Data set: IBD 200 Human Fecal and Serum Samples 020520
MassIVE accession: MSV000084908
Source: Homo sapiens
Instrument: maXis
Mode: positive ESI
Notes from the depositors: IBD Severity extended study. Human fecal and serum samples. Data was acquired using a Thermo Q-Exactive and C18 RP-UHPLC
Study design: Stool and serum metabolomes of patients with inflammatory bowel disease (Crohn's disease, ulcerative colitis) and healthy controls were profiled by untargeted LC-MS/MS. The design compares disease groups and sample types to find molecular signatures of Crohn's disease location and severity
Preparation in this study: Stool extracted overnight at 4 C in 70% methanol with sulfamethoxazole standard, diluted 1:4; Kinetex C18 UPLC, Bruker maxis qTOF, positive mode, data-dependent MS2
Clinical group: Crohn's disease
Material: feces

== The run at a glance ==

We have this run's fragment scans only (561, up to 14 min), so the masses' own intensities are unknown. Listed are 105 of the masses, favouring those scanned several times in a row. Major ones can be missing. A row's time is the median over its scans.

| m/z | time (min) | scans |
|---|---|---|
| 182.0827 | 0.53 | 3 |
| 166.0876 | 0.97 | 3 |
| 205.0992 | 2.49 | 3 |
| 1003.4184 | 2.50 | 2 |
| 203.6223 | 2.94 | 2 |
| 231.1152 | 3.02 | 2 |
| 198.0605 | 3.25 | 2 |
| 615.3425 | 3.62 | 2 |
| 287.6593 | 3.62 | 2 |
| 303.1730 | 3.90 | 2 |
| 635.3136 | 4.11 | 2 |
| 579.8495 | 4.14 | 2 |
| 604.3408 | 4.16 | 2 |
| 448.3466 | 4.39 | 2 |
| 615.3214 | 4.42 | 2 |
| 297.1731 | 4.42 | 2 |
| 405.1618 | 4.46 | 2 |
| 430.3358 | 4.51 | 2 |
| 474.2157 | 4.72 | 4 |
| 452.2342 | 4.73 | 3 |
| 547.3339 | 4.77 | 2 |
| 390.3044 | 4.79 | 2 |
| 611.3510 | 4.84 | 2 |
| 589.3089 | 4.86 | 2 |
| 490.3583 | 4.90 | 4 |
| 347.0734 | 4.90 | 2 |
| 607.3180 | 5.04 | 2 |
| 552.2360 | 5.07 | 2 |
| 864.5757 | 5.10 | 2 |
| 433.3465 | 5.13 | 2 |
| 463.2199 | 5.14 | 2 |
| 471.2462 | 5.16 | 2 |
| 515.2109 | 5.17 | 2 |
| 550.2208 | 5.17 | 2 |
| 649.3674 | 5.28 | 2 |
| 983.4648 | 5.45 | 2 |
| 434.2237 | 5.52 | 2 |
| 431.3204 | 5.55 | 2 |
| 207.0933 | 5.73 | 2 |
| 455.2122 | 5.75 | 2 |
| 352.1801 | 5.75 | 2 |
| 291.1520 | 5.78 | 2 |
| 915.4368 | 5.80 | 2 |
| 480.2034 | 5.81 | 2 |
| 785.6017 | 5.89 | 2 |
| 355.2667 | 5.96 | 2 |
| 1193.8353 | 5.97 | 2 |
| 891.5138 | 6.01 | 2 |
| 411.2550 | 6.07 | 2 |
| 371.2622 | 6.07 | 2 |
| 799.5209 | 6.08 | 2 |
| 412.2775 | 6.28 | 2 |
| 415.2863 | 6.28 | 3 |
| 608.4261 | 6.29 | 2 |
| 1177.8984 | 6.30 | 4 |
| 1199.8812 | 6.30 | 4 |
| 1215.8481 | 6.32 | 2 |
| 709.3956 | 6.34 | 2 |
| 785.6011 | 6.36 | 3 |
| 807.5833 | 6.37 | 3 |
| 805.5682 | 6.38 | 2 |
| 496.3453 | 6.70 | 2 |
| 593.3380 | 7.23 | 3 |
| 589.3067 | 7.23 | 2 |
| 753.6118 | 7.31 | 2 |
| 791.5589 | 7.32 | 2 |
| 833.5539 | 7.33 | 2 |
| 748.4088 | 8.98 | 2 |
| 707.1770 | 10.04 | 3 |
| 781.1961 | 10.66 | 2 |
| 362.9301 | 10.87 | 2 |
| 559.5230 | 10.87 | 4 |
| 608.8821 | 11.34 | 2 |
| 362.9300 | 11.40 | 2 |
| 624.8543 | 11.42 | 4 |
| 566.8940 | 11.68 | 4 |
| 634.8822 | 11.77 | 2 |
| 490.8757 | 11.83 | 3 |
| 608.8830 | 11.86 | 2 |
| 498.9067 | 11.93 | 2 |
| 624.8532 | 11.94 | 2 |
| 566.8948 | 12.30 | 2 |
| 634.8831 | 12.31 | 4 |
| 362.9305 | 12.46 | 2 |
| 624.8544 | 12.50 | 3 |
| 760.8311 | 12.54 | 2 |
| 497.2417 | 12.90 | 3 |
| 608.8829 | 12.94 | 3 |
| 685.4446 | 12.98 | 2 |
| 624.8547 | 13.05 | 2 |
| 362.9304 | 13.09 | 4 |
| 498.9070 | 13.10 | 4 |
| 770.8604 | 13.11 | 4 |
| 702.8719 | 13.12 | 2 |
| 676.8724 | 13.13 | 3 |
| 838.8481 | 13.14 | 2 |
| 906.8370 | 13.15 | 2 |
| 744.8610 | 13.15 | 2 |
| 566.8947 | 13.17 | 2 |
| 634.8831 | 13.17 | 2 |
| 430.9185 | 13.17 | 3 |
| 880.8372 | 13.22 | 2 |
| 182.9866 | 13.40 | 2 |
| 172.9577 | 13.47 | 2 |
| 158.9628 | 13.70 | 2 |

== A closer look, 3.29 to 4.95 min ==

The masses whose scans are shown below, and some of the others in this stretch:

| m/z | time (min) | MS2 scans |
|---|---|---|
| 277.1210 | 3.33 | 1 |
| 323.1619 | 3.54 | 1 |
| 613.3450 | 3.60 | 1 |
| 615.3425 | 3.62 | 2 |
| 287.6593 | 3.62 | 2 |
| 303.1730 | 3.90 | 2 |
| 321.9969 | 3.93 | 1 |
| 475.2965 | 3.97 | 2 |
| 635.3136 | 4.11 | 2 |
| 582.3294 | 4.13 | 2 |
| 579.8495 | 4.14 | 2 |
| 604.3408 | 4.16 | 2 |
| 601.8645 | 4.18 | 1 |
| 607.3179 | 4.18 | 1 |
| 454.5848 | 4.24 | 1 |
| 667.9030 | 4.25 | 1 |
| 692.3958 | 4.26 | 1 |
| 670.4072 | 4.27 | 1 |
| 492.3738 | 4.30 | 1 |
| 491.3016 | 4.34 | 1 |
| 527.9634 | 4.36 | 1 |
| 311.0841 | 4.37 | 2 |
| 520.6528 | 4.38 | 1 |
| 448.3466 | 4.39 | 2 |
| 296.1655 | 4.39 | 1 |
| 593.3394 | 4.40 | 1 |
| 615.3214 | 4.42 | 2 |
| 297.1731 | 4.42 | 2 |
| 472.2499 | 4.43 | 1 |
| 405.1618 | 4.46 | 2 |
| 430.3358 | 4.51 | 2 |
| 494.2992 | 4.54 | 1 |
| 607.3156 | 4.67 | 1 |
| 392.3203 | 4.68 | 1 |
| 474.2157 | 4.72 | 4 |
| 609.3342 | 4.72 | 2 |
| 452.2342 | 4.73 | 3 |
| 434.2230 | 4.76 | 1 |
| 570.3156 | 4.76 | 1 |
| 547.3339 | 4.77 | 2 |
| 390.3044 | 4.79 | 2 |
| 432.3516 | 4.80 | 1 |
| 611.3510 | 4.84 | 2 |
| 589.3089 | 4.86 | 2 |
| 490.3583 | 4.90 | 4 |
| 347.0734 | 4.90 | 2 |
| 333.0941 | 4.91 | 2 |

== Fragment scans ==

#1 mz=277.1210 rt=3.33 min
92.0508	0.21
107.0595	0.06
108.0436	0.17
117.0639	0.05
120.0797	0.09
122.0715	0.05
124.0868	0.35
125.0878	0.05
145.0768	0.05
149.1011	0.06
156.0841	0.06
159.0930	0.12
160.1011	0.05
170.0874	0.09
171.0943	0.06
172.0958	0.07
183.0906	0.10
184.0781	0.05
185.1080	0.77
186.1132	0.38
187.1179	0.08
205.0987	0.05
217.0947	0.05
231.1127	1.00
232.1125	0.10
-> Ion C14H17N2O4+, likely [M+H]+ of C14H16N2O4; structure open.
Annotated peaks: 92.0508 C6H6N+ (C8H11NO4 lost); 107.0595 C6H7N2+ (C8H10O4 lost); 108.0436 C6H6NO+ (C8H11NO3 lost); 117.0639 C4H9N2O2+ (C10H8O2 lost); 120.0797 C8H10N+ (C6H7NO4 lost); 145.0768 C9H9N2+ (C5H8O4 lost); 159.0930 C10H11N2+ (C4H6O4 lost); 172.0958 C8H14NO3+ (C6H3NO lost); 183.0906 C12H11N2+ (C2H6O4 lost); 185.1080 C12H13N2+ (C2H4O4 lost); 205.0987 C11H13N2O2+ (C3H4O2 lost); 217.0947 C12H13N2O2+ (C2H4O2 lost); 231.1127 C13H15N2O2+ (CH2O2 lost)

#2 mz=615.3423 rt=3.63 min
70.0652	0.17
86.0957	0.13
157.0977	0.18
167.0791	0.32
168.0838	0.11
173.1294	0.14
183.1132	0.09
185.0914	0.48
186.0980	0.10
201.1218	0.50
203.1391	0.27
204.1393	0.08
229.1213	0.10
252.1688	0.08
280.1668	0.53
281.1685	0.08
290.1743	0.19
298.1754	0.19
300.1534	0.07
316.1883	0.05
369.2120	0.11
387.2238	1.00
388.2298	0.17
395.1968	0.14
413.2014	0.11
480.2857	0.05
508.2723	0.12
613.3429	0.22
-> Ion C27H47N6O10+, likely [M+H]+ of C27H46N6O10; structure open.
Annotated peaks: 70.0652 C4H8N+; 86.0957 C5H12N+; 157.0977 C7H13N2O2+; 173.1294 C8H17N2O2+; 183.1132 C9H15N2O2+; 185.0914 C8H13N2O3+; 186.0980 C6H12N5O2+; 203.1391 C9H19N2O3+; 204.1393 C13H18NO+; 290.1743 C17H24NO3+; 298.1754 C14H24N3O4+; 395.1968 C18H27N4O6+; 508.2723 C24H38N5O7+ (C3H9NO3 lost)

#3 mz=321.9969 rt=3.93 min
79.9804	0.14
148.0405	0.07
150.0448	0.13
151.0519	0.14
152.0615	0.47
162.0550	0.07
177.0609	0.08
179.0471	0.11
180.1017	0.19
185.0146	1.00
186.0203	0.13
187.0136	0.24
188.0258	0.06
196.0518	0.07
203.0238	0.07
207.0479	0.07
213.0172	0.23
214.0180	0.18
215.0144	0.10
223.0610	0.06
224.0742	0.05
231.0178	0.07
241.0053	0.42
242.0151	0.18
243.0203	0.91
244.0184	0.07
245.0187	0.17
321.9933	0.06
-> Tentatively 2-(4-chloro-3-sulfamoylbenzoyl)benzoic acid, NS(=O)(=O)c1cc(C(=O)c2ccccc2C(=O)O)ccc1Cl or a related isomer (C14H10ClNO5S, [M+H-H2O]+).
Annotated peaks: 148.0405 C8H6NO2+ (C6H3ClO2S lost); 179.0471 C13H7O+ (CH2ClNO3S lost); 185.0146 C12H6Cl+ (C2H3NO4S lost); 188.0258 C11H7ClN+ (C3H2O4S lost); 203.0238 C12H8ClO+ (C2HNO3S lost); 215.0144 C12H7O2S+ (C2H2ClNO2 lost); 231.0178 C13H8ClO2+ (CHNO2S lost); 243.0203 C14H8ClO2+ (HNO2S lost); 321.9933 C14H9ClNO4S+ precursor
Ranked candidates for C14H10ClNO5S [M+H-H2O]+: 2-(4-chloro-3-sulfamoylbenzoyl)benzoic acid, NS(=O)(=O)c1cc(C(=O)c2ccccc2C(=O)O)ccc1Cl 0.40; none of these 0.60

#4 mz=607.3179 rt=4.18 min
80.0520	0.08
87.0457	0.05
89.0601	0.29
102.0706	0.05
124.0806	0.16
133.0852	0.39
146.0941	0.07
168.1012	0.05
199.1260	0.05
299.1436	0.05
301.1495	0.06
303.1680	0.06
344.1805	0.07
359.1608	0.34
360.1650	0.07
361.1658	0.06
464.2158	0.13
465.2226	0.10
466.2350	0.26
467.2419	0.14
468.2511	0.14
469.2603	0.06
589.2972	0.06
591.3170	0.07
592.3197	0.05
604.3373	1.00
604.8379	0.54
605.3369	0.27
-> Best ion formula, uncertain: C33H43N4O7+. A better scan would help confirm this. Much of the strong signal is not assigned to this ion.

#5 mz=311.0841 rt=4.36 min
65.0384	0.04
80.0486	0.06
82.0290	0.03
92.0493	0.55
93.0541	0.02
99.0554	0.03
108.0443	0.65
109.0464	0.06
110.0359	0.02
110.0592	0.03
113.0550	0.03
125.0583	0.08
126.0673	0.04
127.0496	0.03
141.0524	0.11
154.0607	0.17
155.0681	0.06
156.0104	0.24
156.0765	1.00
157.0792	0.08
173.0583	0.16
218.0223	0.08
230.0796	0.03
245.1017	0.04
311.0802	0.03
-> [M+H]+ of C12H14N4O4S; best candidate, uncertain: Sulfadimethoxine, COc1cc(NS(=O)(=O)c2ccc(N)cc2)nc(OC)n1. A better scan would help confirm this.
Annotated peaks: 80.0486 C5H6N+; 92.0493 C6H6N+; 108.0443 C6H6NO+; 154.0607 C6H8N3O2+ (C6H7NO2S lost); 156.0104 C6H6NO2S+ (C6H9N3O2 lost); 156.0765 C6H10N3O2+ (C6H5NO2S lost); 218.0223 C6H8N3O4S+ (C6H7N lost); 311.0802 C12H15N4O4S+ precursor
Ranked candidates for C12H14N4O4S [M+H]+: Sulfadimethoxine, COc1cc(NS(=O)(=O)c2ccc(N)cc2)nc(OC)n1 0.67; Sulfadoxine, COc1ncnc(NS(=O)(=O)c2ccc(N)cc2)c1OC 0.07; sulphamoprine, COc1cc(OC)nc(NS(=O)(=O)c2ccc(N)cc2)n1 0.05; none of these 0.21

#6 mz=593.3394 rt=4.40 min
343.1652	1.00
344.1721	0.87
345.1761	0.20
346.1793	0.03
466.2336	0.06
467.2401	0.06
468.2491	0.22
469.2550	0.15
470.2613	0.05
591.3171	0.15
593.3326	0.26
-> Ion C33H45N4O6+, likely [M+H]+ of C33H44N4O6; structure open.
Annotated peaks: 467.2401 C28H35O6+ (C5H10N4 lost); 469.2550 C28H37O6+ (C5H8N4 lost); 593.3326 C33H45N4O6+ precursor
Ranked candidates for C33H44N4O6 [M+H]+: CCC1=C(C)C(=O)NC1CC1=NC(=Cc2[nH]c(CC3NC(=O)C(CC)C3C)c(C)c2CCC(=O)O)C(CCC(=O)O)=C1C (in silico) 0.12; CCC=C(C)C(Cc1[nH]c(C=C2N=C(CC3NC(=O)C(C)=C3CC)C(C)=C2CCC(=O)O)c(CCC(=O)O)c1C)NC=O 0.04; none of these 0.84

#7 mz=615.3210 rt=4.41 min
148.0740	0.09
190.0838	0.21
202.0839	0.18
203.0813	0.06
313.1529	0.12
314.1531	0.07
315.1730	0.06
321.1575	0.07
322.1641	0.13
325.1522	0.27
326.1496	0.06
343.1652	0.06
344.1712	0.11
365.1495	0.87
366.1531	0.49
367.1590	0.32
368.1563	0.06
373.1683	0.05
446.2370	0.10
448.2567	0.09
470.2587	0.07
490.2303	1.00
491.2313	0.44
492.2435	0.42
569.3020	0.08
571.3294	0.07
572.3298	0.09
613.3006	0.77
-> Appears at about the same time as scan 6, and the two masses fit one molecule, C33H44N4O6, as [M+H]+ there and [M+Na]+ here. [M+Na]+ of C33H44N4O6; best candidate, uncertain: Urobilinogen, CCC1=C(C)C(Cc2[nH]c(Cc3[nH]c(CC4NC(=O)C(C)=C4CC)c(C)c3CCC(=O)O)c(CCC(=O)O)c2C)NC1=O. Likely class: Tetrapyrroles and derivatives.
Annotated peaks: 344.1712 C20H23N3NaO+; 571.3294 C32H44N4NaO4+ (CO2 lost)
Ranked candidates for C33H44N4O6 [M+Na]+: Urobilinogen, CCC1=C(C)C(Cc2[nH]c(Cc3[nH]c(CC4NC(=O)C(C)=C4CC)c(C)c3CCC(=O)O)c(CCC(=O)O)c2C)NC1=O 0.61; CCC1=C(C)C(Cc2[nH]c(Cc3[nH]c(CC4NC(=O)C(CC)=C4C)c(C)c3CCC(=O)O)c(CCC(=O)O)c2C)NC1=O 0.05; none of these 0.34

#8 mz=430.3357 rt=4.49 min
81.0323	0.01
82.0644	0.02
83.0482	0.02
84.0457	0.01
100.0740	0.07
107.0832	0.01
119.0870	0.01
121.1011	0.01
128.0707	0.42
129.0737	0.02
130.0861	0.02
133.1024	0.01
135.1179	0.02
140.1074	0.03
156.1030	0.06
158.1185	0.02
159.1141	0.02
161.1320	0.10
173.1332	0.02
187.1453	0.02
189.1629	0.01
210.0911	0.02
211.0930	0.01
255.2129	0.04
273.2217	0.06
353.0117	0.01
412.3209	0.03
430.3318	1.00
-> Ion C27H44NO3+, likely [M+H]+ of C27H43NO3; structure open.
Annotated peaks: 82.0644 C5H8N+; 100.0740 C5H10NO+; 128.0707 C6H10NO2+; 130.0861 C6H12NO2+; 135.1179 C10H15+; 140.1074 C8H14NO+; 156.1030 C8H14NO2+; 158.1185 C8H16NO2+; 161.1320 C12H17+; 173.1332 C13H17+; 255.2129 C19H27+ (C8H17NO3 lost); 273.2217 C19H29O+ (C8H15NO2 lost); 412.3209 C27H42NO2+ (H2O lost); 430.3318 C27H44NO3+ precursor

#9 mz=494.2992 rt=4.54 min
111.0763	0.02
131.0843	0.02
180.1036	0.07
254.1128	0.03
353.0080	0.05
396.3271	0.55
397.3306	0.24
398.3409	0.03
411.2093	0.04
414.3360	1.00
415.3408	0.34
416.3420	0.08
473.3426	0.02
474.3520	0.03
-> Ion C27H44NO5S+, likely [M+H]+ of C27H43NO5S; structure open.
Annotated peaks: 396.3271 C27H42NO+ (H2O4S lost); 414.3360 C27H44NO2+ (SO3 lost)

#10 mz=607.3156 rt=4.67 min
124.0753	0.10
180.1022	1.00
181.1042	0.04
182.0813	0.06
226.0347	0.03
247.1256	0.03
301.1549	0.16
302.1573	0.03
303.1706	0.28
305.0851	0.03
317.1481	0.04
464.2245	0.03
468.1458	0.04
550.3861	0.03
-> Ion C33H43N4O7+, likely [M+H]+ of C33H42N4O7; structure open. Likely class: Tetrapyrroles and derivatives.
Annotated peaks: 124.0753 C7H10NO+; 180.1022 C10H14NO2+; 182.0813 C9H12NO3+

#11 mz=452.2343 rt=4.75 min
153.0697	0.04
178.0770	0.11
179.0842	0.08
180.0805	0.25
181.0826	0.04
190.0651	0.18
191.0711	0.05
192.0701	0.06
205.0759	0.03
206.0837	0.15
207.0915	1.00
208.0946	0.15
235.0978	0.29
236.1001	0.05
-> Valeryl-4-hydroxyvalsartan, CC(O)CCC(=O)N(Cc1ccc(-c2ccccc2-c2nn[nH]n2)cc1)C(C(=O)O)C(C)C; C24H29N5O4, [M+H]+. No standard was run.
Annotated peaks: 153.0697 C12H9+; 179.0842 C14H11+; 180.0805 C13H10N+; 190.0651 C14H8N+; 207.0915 C14H11N2+
Ranked candidates for C24H29N5O4 [M+H]+: Valeryl-4-hydroxyvalsartan, CC(O)CCC(=O)N(Cc1ccc(-c2ccccc2-c2nn[nH]n2)cc1)C(C(=O)O)C(C)C 0.94; none of these 0.06

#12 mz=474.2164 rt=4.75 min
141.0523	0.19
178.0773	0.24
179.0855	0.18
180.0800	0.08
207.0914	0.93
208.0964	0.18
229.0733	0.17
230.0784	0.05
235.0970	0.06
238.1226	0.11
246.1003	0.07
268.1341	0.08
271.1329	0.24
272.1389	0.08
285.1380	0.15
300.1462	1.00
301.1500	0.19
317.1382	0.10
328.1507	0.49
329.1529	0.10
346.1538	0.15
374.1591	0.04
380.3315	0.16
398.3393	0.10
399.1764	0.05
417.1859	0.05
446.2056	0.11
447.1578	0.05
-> Appears at about the same time as scan 11, and together they fit one molecule, C24H29N5O4, as [M+H]+ there and [M+Na]+ here. Likely Valeryl-4-hydroxyvalsartan, CC(O)CCC(=O)N(Cc1ccc(-c2ccccc2-c2nn[nH]n2)cc1)C(C(=O)O)C(C)C (C24H29N5O4, [M+Na]+).
Annotated peaks: 141.0523 C5H10NaO3+; 179.0855 C14H11+; 268.1341 C17H18NO2+; 399.1764 C22H24N4NaO2+ (C2H5NO2 lost); 417.1859 C22H26N4NaO3+ (C2H3NO lost)
Ranked candidates for C24H29N5O4 [M+Na]+: Valeryl-4-hydroxyvalsartan, CC(O)CCC(=O)N(Cc1ccc(-c2ccccc2-c2nn[nH]n2)cc1)C(C(=O)O)C(C)C 0.71; none of these 0.29

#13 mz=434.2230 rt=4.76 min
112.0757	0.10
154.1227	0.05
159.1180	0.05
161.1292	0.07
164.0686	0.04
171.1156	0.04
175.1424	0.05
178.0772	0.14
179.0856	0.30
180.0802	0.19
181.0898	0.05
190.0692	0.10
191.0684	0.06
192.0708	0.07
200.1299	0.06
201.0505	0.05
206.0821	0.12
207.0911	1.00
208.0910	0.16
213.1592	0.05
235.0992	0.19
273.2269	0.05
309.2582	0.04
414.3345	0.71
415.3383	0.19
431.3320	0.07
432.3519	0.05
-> [M+H-H2O]+ of C24H29N5O4; best candidate, uncertain: Valeryl-4-hydroxyvalsartan, CC(O)CCC(=O)N(Cc1ccc(-c2ccccc2-c2nn[nH]n2)cc1)C(C(=O)O)C(C)C.
Annotated peaks: 112.0757 C6H10NO+; 154.1227 C9H16NO+; 159.1180 C12H15+; 161.1292 C7H17N2O2+; 171.1156 C13H15+; 179.0856 C14H11+; 180.0802 C13H10N+; 206.0821 C11H12NO3+; 207.0911 C14H11N2+; 213.1592 C11H21N2O2+; 235.0992 C14H11N4+ (C10H17NO3 lost)
Ranked candidates for C24H29N5O4 [M+H-H2O]+: Valeryl-4-hydroxyvalsartan, CC(O)CCC(=O)N(Cc1ccc(-c2ccccc2-c2nn[nH]n2)cc1)C(C(=O)O)C(C)C 0.53; none of these 0.47

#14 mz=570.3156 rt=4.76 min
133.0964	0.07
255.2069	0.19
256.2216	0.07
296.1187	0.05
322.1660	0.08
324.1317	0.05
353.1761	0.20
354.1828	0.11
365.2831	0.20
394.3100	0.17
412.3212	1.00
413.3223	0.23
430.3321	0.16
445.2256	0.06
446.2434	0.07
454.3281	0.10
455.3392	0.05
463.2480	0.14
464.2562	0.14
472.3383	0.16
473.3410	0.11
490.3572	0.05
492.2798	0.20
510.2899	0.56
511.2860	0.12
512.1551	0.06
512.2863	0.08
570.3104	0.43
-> Best ion formula, uncertain: C29H48NO8S+. Another ion of the same compound would help confirm this.
Annotated peaks: 353.1761 C19H29O4S+; 445.2256 C22H37O7S+ (C7H11NO lost); 455.3392 C26H47O6+ (C3HNO2S lost); 463.2480 C26H39O5S+ (C3H9NO3 lost); 472.3383 C29H46NO4+ (H2O4S lost); 490.3572 C29H48NO5+ (SO3 lost); 492.2798 C27H42NO5S+ (C2H6O3 lost); 510.2899 C27H44NO6S+ (C2H4O2 lost); 570.3104 C29H48NO8S+ precursor

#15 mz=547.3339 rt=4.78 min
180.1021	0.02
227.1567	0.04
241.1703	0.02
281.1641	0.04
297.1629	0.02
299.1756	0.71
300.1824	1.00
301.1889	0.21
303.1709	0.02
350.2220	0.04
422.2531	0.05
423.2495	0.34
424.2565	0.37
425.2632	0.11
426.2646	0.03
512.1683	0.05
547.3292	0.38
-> Ion C32H43N4O4+, likely [M+H]+ of C32H42N4O4; structure open.
Annotated peaks: 227.1567 C15H19N2+; 423.2495 C27H35O4+ (C5H8N4 lost); 424.2565 C25H34N3O3+ (C7H9NO lost); 547.3292 C32H43N4O4+ precursor

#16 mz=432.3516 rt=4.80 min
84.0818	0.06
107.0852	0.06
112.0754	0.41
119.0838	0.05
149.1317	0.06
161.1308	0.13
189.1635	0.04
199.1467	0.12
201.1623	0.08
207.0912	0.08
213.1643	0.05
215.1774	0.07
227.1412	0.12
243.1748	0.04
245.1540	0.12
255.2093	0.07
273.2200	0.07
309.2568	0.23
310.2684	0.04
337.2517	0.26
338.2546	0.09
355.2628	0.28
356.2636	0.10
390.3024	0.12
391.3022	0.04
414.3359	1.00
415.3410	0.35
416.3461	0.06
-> Best ion formula, uncertain: C27H46NO3+.
Annotated peaks: 84.0818 C5H10N+; 107.0852 C8H11+; 112.0754 C6H10NO+; 119.0838 C9H11+; 149.1317 C11H17+; 161.1308 C12H17+; 189.1635 C14H21+; 199.1467 C15H19+; 201.1623 C15H21+; 213.1643 C16H21+; 215.1774 C16H23+; 227.1412 C16H19O+; 243.1748 C17H23O+ (C10H23NO2 lost); 245.1540 C16H21O2+ (C11H25NO lost); 255.2093 C19H27+ (C8H19NO3 lost); 273.2200 C19H29O+ (C8H17NO2 lost); 337.2517 C24H33O+; 355.2628 C24H35O2+; 390.3024 C24H40NO3+ (C3H6 lost); 414.3359 C27H44NO2+ (H2O lost)

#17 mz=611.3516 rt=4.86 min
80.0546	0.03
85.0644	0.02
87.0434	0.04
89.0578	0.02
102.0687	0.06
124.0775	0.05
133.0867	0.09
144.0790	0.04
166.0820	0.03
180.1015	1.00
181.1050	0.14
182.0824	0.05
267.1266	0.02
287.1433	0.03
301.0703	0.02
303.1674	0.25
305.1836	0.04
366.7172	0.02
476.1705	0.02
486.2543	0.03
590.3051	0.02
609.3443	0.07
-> Ion C33H47N4O7+, likely [M+H]+ of C33H46N4O7; structure open.
Annotated peaks: 124.0775 C7H10NO+; 144.0790 C10H10N+; 180.1015 C10H14NO2+; 182.0824 C9H12NO3+

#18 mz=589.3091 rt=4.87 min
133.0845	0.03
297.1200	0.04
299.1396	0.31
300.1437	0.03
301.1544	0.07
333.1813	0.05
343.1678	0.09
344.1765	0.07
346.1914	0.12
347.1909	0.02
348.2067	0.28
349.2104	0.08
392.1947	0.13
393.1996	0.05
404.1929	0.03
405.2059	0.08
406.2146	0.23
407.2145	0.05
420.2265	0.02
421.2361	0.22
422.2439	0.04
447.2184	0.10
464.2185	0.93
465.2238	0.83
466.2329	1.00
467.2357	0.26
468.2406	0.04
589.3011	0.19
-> Best ion formula, uncertain: C33H41N4O6+. A better scan would help confirm this.
Annotated peaks: 301.1544 C17H21N2O3+; 344.1765 C22H22N3O+; 346.1914 C22H24N3O+; 348.2067 C22H26N3O+; 392.1947 C23H26N3O3+ (C10H15NO3 lost); 465.2238 C28H33O6+ (C5H8N4 lost); 589.3011 C33H41N4O6+ precursor

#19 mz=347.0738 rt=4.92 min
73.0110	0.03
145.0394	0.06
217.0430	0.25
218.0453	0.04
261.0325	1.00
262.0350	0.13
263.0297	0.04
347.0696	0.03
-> [M+H]+ of C16H14N2O5S; best candidate, uncertain: Cc1nc(-c2ccc(OCC(C)C(=O)O)c(C#N)c2)sc1C(=O)O.
Annotated peaks: 145.0394 C8H5N2O+; 217.0430 C11H9N2OS+ (C5H6O4 lost); 261.0325 C12H9N2O3S+ (C4H6O2 lost); 347.0696 C16H15N2O5S+ precursor
Ranked candidates for C16H14N2O5S [M+H]+: Cc1nc(-c2ccc(OCC(C)C(=O)O)c(C#N)c2)sc1C(=O)O 0.62; CCC(Oc1ccc(-c2nc(C)c(C(=O)O)s2)cc1C#N)C(=O)O (in silico) 0.04; none of these 0.34

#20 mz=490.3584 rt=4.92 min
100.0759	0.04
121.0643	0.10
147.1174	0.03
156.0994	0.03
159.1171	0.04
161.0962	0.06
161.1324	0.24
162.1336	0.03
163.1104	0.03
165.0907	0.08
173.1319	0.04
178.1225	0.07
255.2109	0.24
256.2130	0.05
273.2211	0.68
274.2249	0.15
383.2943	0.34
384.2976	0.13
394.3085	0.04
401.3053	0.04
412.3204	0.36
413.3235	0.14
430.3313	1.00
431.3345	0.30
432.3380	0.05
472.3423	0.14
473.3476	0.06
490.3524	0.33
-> Ion C29H48NO5+, likely [M+H]+ of C29H47NO5; structure open. A better scan would help confirm this.
Annotated peaks: 121.0643 C8H9O+; 161.0962 C11H13O+; 161.1324 C12H17+; 165.0907 C10H13O2+; 178.1225 C11H16NO+; 255.2109 C19H27+; 273.2211 C19H29O+; 383.2943 C26H39O2+ (C3H9NO3 lost); 412.3204 C27H42NO2+ (C2H6O3 lost); 430.3313 C27H44NO3+ (C2H4O2 lost); 472.3423 C29H46NO4+ (H2O lost); 490.3524 C29H48NO5+ precursor
Ranked candidates for C29H47NO5 [M+H]+: CC(=O)OC1CC(CO)CNC12OC1CC3C4CCC5CC(O)CCC5(C)C4CCC3(C)C1C2C (in silico) 0.14; none of these 0.86

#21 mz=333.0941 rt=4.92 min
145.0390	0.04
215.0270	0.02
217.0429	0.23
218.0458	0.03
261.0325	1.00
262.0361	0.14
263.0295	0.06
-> Ion C16H17N2O4S+, likely [M+H]+ of C16H16N2O4S; structure open.
Annotated peaks: 145.0390 C8H5N2O+ (C8H12O3S lost); 217.0429 C11H9N2OS+ (C5H8O3 lost); 261.0325 C12H9N2O3S+ (C4H8O lost)
Ranked candidates for C16H16N2O4S [M+H]+: Cc1nc(-c2ccc(OCC(C)CO)c(C#N)c2)sc1C(=O)O 0.14; none of these 0.86

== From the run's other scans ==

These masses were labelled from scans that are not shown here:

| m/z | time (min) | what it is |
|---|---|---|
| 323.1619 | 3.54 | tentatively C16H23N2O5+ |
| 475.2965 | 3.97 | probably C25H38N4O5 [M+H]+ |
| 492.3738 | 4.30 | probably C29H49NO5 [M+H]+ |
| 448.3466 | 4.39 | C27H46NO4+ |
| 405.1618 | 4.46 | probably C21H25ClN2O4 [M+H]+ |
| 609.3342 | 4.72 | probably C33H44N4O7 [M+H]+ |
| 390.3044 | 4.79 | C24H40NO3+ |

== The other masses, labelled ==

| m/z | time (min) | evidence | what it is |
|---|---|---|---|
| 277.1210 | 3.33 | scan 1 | probably C14H16N2O4 [M+H]+ |
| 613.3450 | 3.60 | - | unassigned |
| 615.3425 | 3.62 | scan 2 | probably C27H46N6O10 [M+H]+ |
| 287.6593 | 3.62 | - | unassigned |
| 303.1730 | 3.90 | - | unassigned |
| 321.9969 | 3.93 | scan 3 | tentatively 2-(4-chloro-3-sulfamoylbenzoyl)benzoic acid or an isomer, C14H10ClNO5S [M+H-H2O]+ |
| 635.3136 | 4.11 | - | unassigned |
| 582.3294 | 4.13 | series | probably an ethoxylated polymer, in a series 44.026 Da apart in neutral mass |
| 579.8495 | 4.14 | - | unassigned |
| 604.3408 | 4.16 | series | probably an ethoxylated polymer, in a series 44.026 Da apart in neutral mass |
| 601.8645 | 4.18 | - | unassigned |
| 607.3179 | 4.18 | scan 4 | tentatively C33H43N4O7+ (the spectrum may be mixed) |
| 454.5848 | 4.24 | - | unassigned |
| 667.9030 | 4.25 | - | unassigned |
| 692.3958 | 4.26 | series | probably an ethoxylated polymer, in a series 44.026 Da apart in neutral mass |
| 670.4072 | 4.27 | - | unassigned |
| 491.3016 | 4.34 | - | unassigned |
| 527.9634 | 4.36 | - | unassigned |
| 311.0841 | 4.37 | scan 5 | tentatively Sulfadimethoxine, C12H14N4O4S [M+H]+, often an added standard |
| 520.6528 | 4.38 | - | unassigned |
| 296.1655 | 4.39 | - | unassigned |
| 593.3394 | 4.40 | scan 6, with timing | probably [M+H]+ of the molecule that gives 615.3214 (tentatively Urobilinogen) |
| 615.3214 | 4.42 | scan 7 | tentatively Urobilinogen, C33H44N4O6 [M+Na]+ |
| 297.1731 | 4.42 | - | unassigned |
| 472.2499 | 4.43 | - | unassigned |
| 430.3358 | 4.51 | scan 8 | probably C27H43NO3 [M+H]+ |
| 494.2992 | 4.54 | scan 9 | probably C27H43NO5S [M+H]+ |
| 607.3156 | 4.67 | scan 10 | probably C33H42N4O7 [M+H]+ |
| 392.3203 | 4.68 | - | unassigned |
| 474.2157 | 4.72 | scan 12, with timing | probably [M+Na]+ of the molecule that gives 452.2342 (Valeryl-4-hydroxyvalsartan) |
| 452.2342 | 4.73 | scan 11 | Valeryl-4-hydroxyvalsartan, C24H29N5O4 [M+H]+ |
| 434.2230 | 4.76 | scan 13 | tentatively Valeryl-4-hydroxyvalsartan, C24H29N5O4 [M+H-H2O]+ |
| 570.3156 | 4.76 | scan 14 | tentatively C29H48NO8S+ |
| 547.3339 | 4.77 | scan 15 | probably C32H42N4O4 [M+H]+ |
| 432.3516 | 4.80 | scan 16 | tentatively C27H46NO3+ |
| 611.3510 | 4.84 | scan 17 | probably C33H46N4O7 [M+H]+ |
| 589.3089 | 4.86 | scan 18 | tentatively C33H41N4O6+ |
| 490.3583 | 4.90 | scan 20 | probably C29H47NO5 [M+H]+ |
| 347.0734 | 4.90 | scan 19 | tentatively Cc1nc(-c2ccc(OCC(C)C(=O)O)c(C#N)c2)sc1C(=O)O, C16H14N2O5S [M+H]+ |
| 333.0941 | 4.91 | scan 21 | probably C16H16N2O4S [M+H]+ |

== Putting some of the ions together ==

- At 4.42 min, 2 masses probably come from one molecule, tentatively Urobilinogen (C33H44N4O6): 615.3214 [M+Na]+ and 593.3394 [M+H]+.
- At 4.73 min, 2 masses probably come from one molecule, Valeryl-4-hydroxyvalsartan (C24H29N5O4): 452.2342 [M+H]+ and 474.2157 [M+Na]+.